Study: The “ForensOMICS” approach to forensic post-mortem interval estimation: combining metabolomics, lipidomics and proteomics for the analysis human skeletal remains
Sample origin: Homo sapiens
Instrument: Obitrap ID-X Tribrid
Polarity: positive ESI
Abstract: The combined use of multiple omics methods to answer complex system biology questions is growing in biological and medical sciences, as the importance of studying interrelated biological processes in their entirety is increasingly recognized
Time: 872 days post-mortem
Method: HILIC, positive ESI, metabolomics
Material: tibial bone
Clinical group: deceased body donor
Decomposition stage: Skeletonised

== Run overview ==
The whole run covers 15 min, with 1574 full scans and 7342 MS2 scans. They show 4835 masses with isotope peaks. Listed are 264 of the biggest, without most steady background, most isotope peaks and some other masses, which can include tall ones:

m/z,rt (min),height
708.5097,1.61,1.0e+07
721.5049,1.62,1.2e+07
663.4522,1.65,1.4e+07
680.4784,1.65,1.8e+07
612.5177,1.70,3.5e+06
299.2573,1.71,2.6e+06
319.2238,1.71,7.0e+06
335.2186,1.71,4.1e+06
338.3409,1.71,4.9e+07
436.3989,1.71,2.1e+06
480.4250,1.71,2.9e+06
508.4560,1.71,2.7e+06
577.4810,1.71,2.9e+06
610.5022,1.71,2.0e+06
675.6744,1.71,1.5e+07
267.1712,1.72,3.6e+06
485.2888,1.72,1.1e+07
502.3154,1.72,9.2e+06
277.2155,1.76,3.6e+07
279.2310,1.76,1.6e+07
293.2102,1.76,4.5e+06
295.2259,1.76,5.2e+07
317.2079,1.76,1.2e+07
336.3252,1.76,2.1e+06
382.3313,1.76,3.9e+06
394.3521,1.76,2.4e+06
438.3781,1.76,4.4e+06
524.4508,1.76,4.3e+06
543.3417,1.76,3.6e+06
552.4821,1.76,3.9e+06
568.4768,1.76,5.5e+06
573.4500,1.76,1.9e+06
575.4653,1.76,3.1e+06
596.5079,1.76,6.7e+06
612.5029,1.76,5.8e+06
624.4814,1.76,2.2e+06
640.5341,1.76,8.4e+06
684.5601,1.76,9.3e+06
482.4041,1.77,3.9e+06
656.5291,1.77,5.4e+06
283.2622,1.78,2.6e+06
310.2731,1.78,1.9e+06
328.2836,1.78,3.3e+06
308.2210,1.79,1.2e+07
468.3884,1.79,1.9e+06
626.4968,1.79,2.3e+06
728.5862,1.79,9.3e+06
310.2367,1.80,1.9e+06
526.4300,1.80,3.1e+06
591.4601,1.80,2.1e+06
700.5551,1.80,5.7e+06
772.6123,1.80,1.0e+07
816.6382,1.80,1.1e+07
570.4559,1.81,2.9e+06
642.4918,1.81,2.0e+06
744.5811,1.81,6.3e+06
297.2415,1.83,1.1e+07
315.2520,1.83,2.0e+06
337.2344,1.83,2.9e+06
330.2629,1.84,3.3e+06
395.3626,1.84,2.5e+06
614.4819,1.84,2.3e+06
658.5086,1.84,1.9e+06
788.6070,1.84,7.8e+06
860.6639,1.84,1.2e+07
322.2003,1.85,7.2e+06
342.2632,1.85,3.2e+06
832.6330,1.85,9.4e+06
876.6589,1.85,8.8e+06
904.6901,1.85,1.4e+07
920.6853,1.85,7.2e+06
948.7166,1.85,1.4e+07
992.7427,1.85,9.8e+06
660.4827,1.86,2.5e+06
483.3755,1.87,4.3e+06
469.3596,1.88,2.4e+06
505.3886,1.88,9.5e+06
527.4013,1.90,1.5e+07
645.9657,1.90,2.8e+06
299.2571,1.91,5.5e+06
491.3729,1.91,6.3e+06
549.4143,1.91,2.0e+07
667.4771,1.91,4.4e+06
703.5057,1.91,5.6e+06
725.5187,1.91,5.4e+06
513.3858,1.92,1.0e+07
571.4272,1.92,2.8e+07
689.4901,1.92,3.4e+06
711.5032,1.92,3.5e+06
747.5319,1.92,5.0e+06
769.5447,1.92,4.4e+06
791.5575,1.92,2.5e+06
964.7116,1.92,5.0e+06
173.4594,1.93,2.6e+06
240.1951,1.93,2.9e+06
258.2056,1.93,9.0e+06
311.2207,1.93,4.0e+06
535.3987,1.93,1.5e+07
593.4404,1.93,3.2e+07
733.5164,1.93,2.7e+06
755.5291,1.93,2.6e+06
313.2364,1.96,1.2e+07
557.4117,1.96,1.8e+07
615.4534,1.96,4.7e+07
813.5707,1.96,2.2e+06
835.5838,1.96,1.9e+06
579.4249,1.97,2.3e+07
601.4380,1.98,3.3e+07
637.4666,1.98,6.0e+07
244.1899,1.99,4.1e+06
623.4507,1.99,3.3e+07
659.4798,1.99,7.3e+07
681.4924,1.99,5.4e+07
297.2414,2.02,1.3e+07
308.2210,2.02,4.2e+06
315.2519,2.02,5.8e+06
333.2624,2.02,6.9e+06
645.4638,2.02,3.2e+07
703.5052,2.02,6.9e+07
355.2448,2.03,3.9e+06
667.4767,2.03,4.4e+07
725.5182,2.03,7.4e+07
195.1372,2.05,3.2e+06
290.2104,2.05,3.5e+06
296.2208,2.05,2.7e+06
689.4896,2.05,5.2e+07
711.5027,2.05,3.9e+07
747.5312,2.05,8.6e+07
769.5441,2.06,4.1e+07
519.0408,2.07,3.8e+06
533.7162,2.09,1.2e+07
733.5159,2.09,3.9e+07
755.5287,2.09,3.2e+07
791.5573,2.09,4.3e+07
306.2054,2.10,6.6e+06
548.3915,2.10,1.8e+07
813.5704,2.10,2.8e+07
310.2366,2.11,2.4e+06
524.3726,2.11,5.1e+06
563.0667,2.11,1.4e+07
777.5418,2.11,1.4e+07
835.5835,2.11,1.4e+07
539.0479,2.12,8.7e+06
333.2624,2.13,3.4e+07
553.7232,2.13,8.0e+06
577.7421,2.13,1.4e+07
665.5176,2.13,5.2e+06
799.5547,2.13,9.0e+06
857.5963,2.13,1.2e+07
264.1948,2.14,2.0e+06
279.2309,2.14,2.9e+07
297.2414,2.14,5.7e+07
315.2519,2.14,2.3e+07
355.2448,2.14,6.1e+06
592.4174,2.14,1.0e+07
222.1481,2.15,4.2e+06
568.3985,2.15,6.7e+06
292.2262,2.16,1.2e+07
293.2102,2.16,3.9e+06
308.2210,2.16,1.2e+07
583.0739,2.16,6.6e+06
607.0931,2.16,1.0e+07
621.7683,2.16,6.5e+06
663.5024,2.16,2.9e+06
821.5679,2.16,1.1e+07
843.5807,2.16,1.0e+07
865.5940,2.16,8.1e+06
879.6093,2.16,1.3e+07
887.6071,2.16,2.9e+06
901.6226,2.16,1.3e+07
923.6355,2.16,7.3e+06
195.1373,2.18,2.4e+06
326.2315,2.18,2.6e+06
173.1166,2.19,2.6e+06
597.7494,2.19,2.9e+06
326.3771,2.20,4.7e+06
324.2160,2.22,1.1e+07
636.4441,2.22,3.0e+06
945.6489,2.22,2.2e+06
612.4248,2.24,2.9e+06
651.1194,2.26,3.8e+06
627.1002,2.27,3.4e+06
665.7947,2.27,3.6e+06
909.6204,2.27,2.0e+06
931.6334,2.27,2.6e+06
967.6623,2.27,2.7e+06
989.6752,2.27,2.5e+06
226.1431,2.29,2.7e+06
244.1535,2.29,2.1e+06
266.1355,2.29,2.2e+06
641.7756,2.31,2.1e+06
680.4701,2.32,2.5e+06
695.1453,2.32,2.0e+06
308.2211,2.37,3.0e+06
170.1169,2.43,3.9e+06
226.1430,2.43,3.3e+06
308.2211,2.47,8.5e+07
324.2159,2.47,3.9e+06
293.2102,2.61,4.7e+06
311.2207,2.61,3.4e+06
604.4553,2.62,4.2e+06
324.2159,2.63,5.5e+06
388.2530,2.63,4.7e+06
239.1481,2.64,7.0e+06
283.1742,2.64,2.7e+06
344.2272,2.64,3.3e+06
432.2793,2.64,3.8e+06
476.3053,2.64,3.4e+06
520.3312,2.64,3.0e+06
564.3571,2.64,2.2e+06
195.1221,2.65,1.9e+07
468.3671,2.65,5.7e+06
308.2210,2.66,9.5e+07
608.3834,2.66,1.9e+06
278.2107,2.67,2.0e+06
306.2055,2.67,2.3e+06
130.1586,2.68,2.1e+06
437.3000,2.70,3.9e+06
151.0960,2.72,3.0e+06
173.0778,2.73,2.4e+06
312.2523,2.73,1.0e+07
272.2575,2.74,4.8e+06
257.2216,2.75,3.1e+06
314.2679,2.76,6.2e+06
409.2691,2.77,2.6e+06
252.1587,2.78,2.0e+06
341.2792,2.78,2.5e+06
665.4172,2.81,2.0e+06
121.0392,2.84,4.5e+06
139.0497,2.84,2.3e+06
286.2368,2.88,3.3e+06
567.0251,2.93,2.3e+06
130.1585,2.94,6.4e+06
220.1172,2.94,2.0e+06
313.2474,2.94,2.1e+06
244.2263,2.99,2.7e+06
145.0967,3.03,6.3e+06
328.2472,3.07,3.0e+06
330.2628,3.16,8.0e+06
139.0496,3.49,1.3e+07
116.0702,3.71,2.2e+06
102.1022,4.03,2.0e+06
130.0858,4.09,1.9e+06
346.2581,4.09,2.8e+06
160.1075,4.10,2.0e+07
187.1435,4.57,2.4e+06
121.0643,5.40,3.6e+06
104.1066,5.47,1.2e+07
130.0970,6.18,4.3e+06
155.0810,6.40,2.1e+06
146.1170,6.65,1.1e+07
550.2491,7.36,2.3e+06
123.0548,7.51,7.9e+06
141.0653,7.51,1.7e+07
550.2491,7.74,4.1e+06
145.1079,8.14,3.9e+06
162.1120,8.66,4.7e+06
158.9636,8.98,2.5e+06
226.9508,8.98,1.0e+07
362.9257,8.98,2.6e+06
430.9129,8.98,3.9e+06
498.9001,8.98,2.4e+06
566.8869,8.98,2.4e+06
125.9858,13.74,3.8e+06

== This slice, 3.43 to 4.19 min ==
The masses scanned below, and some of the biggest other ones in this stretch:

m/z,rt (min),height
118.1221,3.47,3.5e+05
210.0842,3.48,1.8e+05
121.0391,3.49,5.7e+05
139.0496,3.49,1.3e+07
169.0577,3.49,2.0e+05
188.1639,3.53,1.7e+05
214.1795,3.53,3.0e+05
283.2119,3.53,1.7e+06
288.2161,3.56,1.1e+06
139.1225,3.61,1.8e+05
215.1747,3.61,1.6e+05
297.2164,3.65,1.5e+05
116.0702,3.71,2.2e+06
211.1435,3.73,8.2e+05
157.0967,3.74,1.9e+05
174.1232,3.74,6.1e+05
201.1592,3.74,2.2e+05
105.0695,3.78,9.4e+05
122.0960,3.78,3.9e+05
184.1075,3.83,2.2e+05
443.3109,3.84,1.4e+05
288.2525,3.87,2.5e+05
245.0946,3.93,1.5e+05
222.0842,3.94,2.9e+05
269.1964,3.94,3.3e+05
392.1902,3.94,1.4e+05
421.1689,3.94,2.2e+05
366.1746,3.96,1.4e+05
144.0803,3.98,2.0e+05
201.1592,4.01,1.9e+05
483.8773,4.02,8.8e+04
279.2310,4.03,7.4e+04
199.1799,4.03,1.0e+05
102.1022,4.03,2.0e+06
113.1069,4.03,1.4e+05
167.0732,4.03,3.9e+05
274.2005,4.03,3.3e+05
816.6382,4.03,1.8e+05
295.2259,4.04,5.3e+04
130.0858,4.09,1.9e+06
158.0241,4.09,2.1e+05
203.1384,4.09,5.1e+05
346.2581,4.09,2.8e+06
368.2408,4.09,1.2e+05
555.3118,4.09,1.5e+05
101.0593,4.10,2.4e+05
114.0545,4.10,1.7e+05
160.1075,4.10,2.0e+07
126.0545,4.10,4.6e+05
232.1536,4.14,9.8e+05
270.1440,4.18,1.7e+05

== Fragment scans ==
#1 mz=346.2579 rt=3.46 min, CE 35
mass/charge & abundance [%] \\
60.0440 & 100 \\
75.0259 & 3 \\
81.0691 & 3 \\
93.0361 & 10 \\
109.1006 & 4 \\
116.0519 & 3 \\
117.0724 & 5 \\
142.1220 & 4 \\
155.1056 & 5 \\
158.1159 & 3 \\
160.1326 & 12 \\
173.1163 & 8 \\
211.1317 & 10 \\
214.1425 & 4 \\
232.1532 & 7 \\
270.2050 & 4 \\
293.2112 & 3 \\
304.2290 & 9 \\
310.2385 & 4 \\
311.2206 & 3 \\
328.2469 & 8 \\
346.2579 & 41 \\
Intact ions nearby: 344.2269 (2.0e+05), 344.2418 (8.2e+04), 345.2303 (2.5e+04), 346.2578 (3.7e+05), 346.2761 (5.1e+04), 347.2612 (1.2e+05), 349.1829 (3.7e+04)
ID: Tentative composition C18H36NO5+. A better scan would help confirm this. Confidence 0.71.
Peak formulas, by exact mass: 60.0440 C2H6NO+ | 142.1220 C8H16NO+ | 155.1056 C9H15O2+ | 160.1326 C8H18NO2+ | 173.1163 C9H17O3+ | 232.1532 C11H22NO4+ | 270.2050 C15H28NO3+ loss of C3H8O2 | 328.2469 C18H34NO4+ loss of H2O | 346.2579 precursor

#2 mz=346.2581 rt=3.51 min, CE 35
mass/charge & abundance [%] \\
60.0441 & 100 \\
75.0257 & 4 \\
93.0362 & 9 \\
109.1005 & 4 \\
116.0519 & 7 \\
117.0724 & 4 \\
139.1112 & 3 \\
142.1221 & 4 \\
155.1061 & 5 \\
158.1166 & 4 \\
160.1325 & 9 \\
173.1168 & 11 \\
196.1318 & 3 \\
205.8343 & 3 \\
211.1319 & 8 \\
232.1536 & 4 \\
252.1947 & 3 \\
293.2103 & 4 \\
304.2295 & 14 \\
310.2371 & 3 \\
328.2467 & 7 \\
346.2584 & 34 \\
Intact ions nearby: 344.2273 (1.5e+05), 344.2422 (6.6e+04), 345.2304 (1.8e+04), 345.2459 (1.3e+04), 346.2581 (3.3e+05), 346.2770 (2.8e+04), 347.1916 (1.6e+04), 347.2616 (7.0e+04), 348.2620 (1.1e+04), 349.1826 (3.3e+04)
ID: Tentative composition C18H36NO5+. A better scan would help confirm this. Confidence 0.71.
Peak formulas, by exact mass: 60.0441 C2H6NO+ | 142.1221 C8H16NO+ | 155.1061 C9H15O2+ | 160.1325 C8H18NO2+ | 173.1168 C9H17O3+ | 232.1536 C11H22NO4+ | 293.2103 C18H29O3+ loss of 2 H2O + NH3 | 328.2467 C18H34NO4+ loss of H2O | 346.2584 precursor

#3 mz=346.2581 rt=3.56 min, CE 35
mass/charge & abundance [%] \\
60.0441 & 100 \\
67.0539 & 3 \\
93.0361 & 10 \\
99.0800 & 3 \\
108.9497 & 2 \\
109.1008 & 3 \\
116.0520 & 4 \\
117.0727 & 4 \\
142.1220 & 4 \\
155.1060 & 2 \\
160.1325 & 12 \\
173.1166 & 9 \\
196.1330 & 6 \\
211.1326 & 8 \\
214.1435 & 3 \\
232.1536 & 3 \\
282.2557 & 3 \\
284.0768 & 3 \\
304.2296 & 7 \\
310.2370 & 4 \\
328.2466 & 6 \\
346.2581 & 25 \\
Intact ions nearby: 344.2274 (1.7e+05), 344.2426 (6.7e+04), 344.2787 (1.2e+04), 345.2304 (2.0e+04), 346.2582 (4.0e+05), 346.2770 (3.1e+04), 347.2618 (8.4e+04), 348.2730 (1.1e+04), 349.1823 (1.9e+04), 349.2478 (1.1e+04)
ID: Tentative composition C18H36NO5+. A better scan would help confirm this. Confidence 0.71.
Peak formulas, by exact mass: 60.0441 C2H6NO+ | 160.1325 C8H18NO2+ | 173.1166 C9H17O3+ | 310.2370 C18H32NO3+ loss of 2 H2O | 328.2466 C18H34NO4+ loss of H2O | 346.2581 precursor

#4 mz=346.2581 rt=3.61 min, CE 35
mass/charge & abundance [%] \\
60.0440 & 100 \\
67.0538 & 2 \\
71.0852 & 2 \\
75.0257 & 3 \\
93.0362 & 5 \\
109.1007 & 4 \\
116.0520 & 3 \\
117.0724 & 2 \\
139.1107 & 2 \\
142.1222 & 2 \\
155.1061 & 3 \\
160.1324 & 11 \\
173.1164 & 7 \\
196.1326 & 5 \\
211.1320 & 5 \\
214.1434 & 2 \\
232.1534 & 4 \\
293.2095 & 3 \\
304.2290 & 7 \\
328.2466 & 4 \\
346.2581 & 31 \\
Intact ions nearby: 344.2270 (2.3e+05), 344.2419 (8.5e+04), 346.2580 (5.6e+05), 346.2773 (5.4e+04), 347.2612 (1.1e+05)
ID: Tentative composition C18H36NO5+. This ion alone may not settle the call. Confidence 0.63.
Peak formulas, by exact mass: 60.0440 C2H6NO+ | 160.1324 C8H18NO2+ | 173.1164 C9H17O3+ | 328.2466 C18H34NO4+ loss of H2O | 346.2581 precursor

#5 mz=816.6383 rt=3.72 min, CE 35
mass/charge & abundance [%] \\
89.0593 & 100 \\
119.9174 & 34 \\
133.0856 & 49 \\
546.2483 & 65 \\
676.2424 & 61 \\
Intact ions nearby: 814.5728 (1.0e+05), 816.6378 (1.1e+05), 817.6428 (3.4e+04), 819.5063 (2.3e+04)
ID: Tentatively CCCCCCCCCCCCCCCCCCOCCOCCOCCOCCOCCOCCOCCOCCOCCOCCOCCOCCO or a related isomer (C42H86O13, [M+NH4]+). Some main peaks are unassigned, so the spectrum may be mixed.

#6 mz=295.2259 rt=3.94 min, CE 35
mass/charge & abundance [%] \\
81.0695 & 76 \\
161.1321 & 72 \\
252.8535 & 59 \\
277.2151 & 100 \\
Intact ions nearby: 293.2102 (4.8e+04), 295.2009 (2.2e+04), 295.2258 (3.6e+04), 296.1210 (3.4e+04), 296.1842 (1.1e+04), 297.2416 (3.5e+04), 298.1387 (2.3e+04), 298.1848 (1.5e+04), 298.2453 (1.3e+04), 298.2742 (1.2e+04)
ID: The ion is C18H31O3+. Confidence 1.00.
Peak formulas, by exact mass: 81.0695 C6H9+ | 161.1321 C12H17+ | 277.2151 C18H29O2+ loss of H2O

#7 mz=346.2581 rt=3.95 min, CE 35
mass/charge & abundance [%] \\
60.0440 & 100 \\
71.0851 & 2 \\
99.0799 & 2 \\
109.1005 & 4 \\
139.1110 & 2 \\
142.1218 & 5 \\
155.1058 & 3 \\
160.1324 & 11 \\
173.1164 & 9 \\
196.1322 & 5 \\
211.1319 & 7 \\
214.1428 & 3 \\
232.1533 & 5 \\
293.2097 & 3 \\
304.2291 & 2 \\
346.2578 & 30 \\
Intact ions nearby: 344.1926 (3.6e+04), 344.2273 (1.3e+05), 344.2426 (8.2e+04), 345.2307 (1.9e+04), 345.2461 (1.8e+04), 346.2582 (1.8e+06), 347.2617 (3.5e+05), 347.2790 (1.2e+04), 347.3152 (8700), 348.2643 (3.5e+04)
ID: Candidate ion formulas, none certain: C18H36NO5+, score 0.68. The first would be C18H35NO5 as [M+H]+. Assuming C18H36NO5+: peaks explained: 232.1533 C11H22NO4+, 173.1164 C9H17O3+, 160.1324 C8H18NO2+, 142.1218 C8H16NO+, 109.1005 C8H13+, 60.0440 C2H6NO+.

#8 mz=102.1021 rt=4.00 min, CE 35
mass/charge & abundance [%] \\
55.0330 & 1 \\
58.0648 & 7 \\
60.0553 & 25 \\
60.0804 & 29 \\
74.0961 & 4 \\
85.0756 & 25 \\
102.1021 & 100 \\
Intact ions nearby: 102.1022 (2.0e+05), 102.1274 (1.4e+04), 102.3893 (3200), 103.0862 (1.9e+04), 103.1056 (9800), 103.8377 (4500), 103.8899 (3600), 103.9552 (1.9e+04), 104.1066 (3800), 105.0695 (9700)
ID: Tentatively 2-propylguanidine, CCCN=C(N)N (C4H11N3, [M+H]+). Confidence 0.53.
Candidates for C4H11N3 [M+H]+, with the chance of each: 2-propylguanidine, CCCN=C(N)N: 0.53 | not listed: 0.47
Peak formulas, by exact mass: 58.0648 C3H8N+ loss of CH4N2 | 60.0804 C3H10N+ loss of CH2N2 | 85.0756 C4H9N2+ loss of NH3 | 102.1021 precursor

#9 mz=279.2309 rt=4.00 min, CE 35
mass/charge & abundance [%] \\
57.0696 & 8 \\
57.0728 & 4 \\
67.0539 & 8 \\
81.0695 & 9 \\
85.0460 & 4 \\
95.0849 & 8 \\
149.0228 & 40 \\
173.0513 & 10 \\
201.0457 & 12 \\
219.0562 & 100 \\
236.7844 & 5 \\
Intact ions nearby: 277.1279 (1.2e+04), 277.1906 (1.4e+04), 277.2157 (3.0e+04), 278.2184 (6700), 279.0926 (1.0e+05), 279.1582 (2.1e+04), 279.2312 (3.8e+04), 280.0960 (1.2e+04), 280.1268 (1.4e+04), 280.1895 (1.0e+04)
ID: The ion is C18H31O2+. A better scan would help confirm this. Some main peaks are unassigned, so the spectrum may be mixed. The spectrum may be mixed.

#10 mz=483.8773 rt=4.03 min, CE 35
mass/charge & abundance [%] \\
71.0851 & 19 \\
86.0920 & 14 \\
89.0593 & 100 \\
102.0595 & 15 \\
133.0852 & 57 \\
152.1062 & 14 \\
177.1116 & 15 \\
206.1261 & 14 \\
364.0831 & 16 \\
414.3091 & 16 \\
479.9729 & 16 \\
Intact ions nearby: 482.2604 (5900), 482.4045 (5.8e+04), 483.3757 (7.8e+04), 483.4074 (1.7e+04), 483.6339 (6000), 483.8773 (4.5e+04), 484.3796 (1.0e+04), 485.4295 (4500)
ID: Unassigned. The spectrum may be mixed.

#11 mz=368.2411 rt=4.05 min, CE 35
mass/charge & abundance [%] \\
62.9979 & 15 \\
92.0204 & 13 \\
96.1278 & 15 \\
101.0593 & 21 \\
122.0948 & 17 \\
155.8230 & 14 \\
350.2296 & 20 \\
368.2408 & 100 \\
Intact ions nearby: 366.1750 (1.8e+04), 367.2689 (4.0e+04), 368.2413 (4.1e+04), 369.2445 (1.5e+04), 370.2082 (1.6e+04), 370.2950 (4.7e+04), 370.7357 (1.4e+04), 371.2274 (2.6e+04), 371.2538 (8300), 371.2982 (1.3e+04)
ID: Tentative composition C20H34NO5+. A better scan would help confirm this.

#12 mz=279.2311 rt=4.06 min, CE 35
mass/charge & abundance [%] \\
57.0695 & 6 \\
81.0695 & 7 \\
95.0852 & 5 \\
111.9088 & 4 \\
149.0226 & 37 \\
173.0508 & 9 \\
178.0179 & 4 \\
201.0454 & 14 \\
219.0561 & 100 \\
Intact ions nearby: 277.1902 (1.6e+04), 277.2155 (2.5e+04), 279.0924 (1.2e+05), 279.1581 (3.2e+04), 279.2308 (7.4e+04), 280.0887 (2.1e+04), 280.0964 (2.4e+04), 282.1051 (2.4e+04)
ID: The ion is C18H31O2+. A better scan would help confirm this. The spectrum may be mixed.

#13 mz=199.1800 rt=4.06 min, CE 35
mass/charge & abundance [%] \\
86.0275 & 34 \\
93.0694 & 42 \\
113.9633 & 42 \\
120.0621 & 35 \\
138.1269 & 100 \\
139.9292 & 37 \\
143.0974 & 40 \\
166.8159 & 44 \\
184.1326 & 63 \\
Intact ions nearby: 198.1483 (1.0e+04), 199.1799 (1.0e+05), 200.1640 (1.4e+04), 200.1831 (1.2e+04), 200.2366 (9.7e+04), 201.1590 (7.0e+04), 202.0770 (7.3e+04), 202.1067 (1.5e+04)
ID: Tentative composition C11H23N2O+. Some main peaks are unassigned, so the spectrum may be mixed.

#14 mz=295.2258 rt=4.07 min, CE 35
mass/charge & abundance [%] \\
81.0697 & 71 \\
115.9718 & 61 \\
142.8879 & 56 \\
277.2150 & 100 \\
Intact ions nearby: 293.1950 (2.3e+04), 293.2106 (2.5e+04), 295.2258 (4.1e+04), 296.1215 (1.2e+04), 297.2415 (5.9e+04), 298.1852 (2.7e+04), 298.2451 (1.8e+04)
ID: The ion is C18H31O3+. Confidence 1.00.
Peak formulas, by exact mass: 81.0697 C6H9+ | 277.2150 C18H29O2+ loss of H2O

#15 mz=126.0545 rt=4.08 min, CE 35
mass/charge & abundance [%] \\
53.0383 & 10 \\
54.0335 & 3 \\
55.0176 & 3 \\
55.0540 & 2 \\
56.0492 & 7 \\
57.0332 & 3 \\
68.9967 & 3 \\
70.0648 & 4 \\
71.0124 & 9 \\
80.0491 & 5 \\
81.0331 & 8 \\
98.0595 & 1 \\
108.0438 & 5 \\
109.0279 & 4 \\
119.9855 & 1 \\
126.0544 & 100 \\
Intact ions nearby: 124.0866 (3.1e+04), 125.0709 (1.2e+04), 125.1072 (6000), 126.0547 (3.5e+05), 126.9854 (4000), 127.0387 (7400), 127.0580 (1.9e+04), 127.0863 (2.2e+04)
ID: Likely formula C6H7NO2 ([M+H]+, ion C6H8NO2+). Confidence 0.99.
Candidates for C6H7NO2 [M+H]+, with the chance of each: 2-methyl-4H-1,4-oxazepin-5-one, CC1=CNC(=O)C=CO1: 0.06 | Cc1occc(=O)c1N (in silico): 0.04 | Cc1c(N)occc1=O (in silico): 0.03 | not listed: 0.87
Peak formulas, by exact mass: 53.0383 C4H5+ loss of C2H3NO2 | 54.0335 C3H4N+ loss of C3H4O2 | 55.0176 C3H3O+ loss of C3H5NO | 55.0540 C4H7+ loss of C2HNO2 | 56.0492 C3H6N+ loss of C3H2O2 | 57.0332 C3H5O+ loss of C3H3NO | 68.9967 C3HO2+ loss of C3H7N | 70.0648 C4H8N+ loss of C2O2 | 71.0124 C3H3O2+ loss of C3H5N | 80.0491 C5H6N+ loss of CH2O2 | 81.0331 C5H5O+ loss of CH3NO | 98.0595 C5H8NO+ loss of CO | 108.0438 C6H6NO+ loss of H2O | 109.0279 C6H5O2+ loss of NH3 | 126.0544 precursor

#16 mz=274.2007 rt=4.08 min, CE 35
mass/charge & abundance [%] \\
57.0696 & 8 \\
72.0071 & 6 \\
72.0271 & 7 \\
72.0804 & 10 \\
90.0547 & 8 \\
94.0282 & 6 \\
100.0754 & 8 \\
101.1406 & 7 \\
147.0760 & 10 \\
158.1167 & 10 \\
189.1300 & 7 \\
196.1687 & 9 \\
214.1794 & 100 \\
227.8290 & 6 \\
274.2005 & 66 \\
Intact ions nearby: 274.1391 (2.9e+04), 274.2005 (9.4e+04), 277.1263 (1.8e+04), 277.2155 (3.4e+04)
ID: Likely formula C14H27NO4 ([M+H]+, ion C14H28NO4+). Confidence 0.92.
Peak formulas, by exact mass: 57.0696 C4H9+ | 72.0071 C2H2NO2+ | 72.0804 C4H10N+ | 90.0547 C3H8NO2+ | 94.0282 C5H4NO+ | 100.0754 C5H10NO+ | 158.1167 C8H16NO2+ | 196.1687 C12H22NO+ loss of C2H6O3 | 214.1794 C12H24NO2+ loss of C2H4O2 | 274.2005 precursor

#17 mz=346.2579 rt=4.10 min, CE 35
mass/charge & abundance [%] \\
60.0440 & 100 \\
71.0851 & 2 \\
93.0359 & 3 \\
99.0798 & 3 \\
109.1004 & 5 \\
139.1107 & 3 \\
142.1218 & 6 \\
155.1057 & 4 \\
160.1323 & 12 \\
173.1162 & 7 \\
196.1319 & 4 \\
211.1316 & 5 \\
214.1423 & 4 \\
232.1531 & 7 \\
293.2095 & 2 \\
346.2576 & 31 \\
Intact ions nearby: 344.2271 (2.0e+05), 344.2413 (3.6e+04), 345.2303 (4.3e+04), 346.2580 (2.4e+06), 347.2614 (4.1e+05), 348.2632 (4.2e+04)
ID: Ion C18H36NO5+; neutral C18H35NO5, RDBE 2; structure open.
Peak formulas, by exact mass: 60.0440 C2H6NO+ | 109.1004 C8H13+ | 142.1218 C8H16NO+ | 155.1057 C9H15O2+ | 160.1323 C8H18NO2+ | 173.1162 C9H17O3+ | 232.1531 C11H22NO4+ | 346.2576 precursor

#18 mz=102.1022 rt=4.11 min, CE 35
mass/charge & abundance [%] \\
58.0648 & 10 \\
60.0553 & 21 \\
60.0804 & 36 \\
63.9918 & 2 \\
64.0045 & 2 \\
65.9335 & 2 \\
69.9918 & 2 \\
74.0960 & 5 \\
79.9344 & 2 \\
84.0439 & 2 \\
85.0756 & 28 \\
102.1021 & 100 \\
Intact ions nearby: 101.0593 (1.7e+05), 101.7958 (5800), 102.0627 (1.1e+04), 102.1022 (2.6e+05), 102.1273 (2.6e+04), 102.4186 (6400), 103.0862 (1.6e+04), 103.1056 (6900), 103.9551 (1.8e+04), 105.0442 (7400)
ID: Likely formula C4H11N3 ([M+H]+, ion C4H12N3+). Confidence 0.95. Class: Organonitrogen compounds.
Candidates for C4H11N3 [M+H]+, with the chance of each: 2-propylguanidine, CCCN=C(N)N: 0.29 | not listed: 0.71
Peak formulas, by exact mass: 58.0648 C3H8N+ loss of CH4N2 | 60.0804 C3H10N+ loss of CH2N2 | 85.0756 C4H9N2+ loss of NH3 | 102.1021 precursor

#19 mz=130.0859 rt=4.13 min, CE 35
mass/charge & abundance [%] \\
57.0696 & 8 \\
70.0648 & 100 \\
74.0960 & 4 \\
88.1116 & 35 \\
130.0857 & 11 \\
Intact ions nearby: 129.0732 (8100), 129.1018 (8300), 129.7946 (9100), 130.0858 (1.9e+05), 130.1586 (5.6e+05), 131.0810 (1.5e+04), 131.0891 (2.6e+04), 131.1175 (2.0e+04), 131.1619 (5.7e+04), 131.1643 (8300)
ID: Likely formula C6H11NO2 ([M+H]+, ion C6H12NO2+). Confidence 0.93.
Peak formulas, by exact mass: 57.0696 C4H9+ loss of C2H3NO2 | 70.0648 C4H8N+ loss of C2H4O2 | 74.0960 C4H12N+ loss of C2O2 | 130.0857 precursor

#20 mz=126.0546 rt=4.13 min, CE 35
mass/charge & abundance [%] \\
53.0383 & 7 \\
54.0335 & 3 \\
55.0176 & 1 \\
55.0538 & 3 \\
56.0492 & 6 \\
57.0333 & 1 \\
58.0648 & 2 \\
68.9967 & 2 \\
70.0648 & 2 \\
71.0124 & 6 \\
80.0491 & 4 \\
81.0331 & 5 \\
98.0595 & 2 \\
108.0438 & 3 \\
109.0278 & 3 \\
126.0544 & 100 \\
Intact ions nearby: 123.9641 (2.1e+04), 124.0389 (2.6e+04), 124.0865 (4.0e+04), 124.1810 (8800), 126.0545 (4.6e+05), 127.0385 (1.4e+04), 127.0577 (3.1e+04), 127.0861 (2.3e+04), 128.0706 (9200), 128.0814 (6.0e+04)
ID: Likely formula C6H7NO2 ([M+H]+, ion C6H8NO2+). Confidence 0.99.
Candidates for C6H7NO2 [M+H]+, with the chance of each: 2-methyl-4H-1,4-oxazepin-5-one, CC1=CNC(=O)C=CO1: 0.06 | Cc1occc(=O)c1N (in silico): 0.04 | Cc1c(N)occc1=O (in silico): 0.03 | not listed: 0.87
Peak formulas, by exact mass: 53.0383 C4H5+ loss of C2H3NO2 | 54.0335 C3H4N+ loss of C3H4O2 | 55.0176 C3H3O+ loss of C3H5NO | 55.0538 C4H7+ loss of C2HNO2 | 56.0492 C3H6N+ loss of C3H2O2 | 57.0333 C3H5O+ loss of C3H3NO | 68.9967 C3HO2+ loss of C3H7N | 70.0648 C4H8N+ loss of C2O2 | 71.0124 C3H3O2+ loss of C3H5N | 80.0491 C5H6N+ loss of CH2O2 | 81.0331 C5H5O+ loss of CH3NO | 98.0595 C5H8NO+ loss of CO | 108.0438 C6H6NO+ loss of H2O | 109.0278 C6H5O2+ loss of NH3 | 126.0544 precursor

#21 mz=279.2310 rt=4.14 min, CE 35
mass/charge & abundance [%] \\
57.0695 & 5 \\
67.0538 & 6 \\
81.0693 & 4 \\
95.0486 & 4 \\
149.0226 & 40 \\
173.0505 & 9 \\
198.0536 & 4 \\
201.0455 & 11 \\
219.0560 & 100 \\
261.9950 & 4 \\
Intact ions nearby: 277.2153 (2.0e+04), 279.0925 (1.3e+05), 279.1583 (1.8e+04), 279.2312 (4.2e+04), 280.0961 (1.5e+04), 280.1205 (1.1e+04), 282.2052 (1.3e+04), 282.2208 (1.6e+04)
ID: The ion is C18H31O2+. A better scan would help confirm this. The spectrum may be mixed.

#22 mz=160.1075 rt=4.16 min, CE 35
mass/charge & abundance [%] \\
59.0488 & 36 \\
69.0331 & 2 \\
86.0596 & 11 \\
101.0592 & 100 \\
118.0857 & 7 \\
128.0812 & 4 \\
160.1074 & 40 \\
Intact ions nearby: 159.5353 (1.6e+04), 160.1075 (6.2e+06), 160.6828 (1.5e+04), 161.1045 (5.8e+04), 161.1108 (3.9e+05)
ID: Likely formula C6H13N3O2 ([M+H]+, ion C6H14N3O2+). Confidence 1.00. Class: Carboxylic acids and derivatives.
Candidates for C6H13N3O2 [M+H]+, with the chance of each: Guanidinobutyric acid methyl ester, COC(=O)CCCNC(=N)N: 0.49 | not listed: 0.51
Peak formulas, by exact mass: 59.0488 C3H7O+ | 86.0596 C4H8NO+ loss of C2H6N2O | 101.0592 C5H9O2+ loss of CH5N3 | 118.0857 C5H12NO2+ loss of CH2N2 | 128.0812 C5H10N3O+ loss of CH4O | 160.1074 precursor

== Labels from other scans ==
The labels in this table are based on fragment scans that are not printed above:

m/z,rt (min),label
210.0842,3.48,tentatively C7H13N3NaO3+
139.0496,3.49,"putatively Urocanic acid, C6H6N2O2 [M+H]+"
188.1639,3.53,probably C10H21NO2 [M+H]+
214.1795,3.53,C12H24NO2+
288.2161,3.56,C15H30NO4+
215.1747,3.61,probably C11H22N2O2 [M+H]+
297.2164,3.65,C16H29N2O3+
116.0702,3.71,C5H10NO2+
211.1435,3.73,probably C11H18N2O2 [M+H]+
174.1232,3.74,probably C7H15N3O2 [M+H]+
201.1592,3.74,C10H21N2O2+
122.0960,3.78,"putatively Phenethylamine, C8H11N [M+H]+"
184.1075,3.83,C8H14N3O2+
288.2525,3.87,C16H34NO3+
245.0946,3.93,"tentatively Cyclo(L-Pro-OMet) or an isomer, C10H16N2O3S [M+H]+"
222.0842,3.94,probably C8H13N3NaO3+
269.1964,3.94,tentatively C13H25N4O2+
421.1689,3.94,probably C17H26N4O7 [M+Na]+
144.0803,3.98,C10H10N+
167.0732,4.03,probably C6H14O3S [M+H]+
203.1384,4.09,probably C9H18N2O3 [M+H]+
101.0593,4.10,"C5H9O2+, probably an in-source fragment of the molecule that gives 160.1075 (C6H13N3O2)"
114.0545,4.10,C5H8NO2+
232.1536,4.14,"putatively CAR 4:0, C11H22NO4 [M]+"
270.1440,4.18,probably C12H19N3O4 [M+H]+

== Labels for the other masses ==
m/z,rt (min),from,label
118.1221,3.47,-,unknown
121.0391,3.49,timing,probably [M+H-H2O]+ of the molecule that gives 139.0496 (putatively Urocanic acid)
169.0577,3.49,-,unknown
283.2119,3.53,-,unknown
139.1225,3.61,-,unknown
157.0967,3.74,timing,probably [M+H-NH3]+ of the molecule that gives 174.1232 (C7H15N3O2)
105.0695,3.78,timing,probably [M+H-NH3]+ of the molecule that gives 122.0960 (putatively Phenethylamine)
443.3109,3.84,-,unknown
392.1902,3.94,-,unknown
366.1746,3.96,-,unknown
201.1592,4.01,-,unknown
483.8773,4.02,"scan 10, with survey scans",probably an isotope peak of 483.3755
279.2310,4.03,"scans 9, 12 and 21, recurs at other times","probably C18H31O2+ (the spectrum may be mixed) (perhaps background, or a peak's tail)"
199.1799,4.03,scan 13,tentatively C11H23N2O+ (the spectrum may be mixed)
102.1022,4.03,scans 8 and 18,"tentatively 2-propylguanidine, C4H11N3 [M+H]+"
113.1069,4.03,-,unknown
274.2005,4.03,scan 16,probably C14H27NO4 [M+H]+
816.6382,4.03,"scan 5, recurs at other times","tentatively CCCCCCCCCCCCCCCCCCOCCOCCOCCOCCOCCOCCOCCOCCOCCOCCOCCOCCO or an isomer, C42H86O13 [M+NH4]+ (the spectrum may be mixed), usually a lab contaminant (perhaps background, or a peak's tail)"
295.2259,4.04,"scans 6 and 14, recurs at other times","C18H31O3+ (perhaps background, or a peak's tail)"
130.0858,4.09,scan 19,probably C6H11NO2 [M+H]+
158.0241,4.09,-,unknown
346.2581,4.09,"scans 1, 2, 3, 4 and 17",tentatively C18H36NO5+
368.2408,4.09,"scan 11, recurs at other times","tentatively C20H34NO5+ (perhaps background, or a peak's tail)"
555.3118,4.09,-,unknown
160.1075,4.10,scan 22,probably C6H13N3O2 [M+H]+
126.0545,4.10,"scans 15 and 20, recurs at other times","probably C6H7NO2 [M+H]+ (perhaps background, or a peak's tail)"

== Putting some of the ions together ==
- At 3.49 min, 2 masses probably come from one molecule, putatively Urocanic acid (C6H6N2O2): 139.0496 [M+H]+ and 121.0391 [M+H-H2O]+.
- At 3.74 min, 2 masses probably come from one molecule, C7H15N3O2: 174.1232 [M+H]+ and 157.0967 [M+H-NH3]+.
- At 3.78 min, 2 masses probably come from one molecule, putatively Phenethylamine (C8H11N): 122.0960 [M+H]+ and 105.0695 [M+H-NH3]+.
- At 4.10 min, 2 masses probably come from one molecule, C6H13N3O2: 160.1075 [M+H]+ and 101.0593 fragment.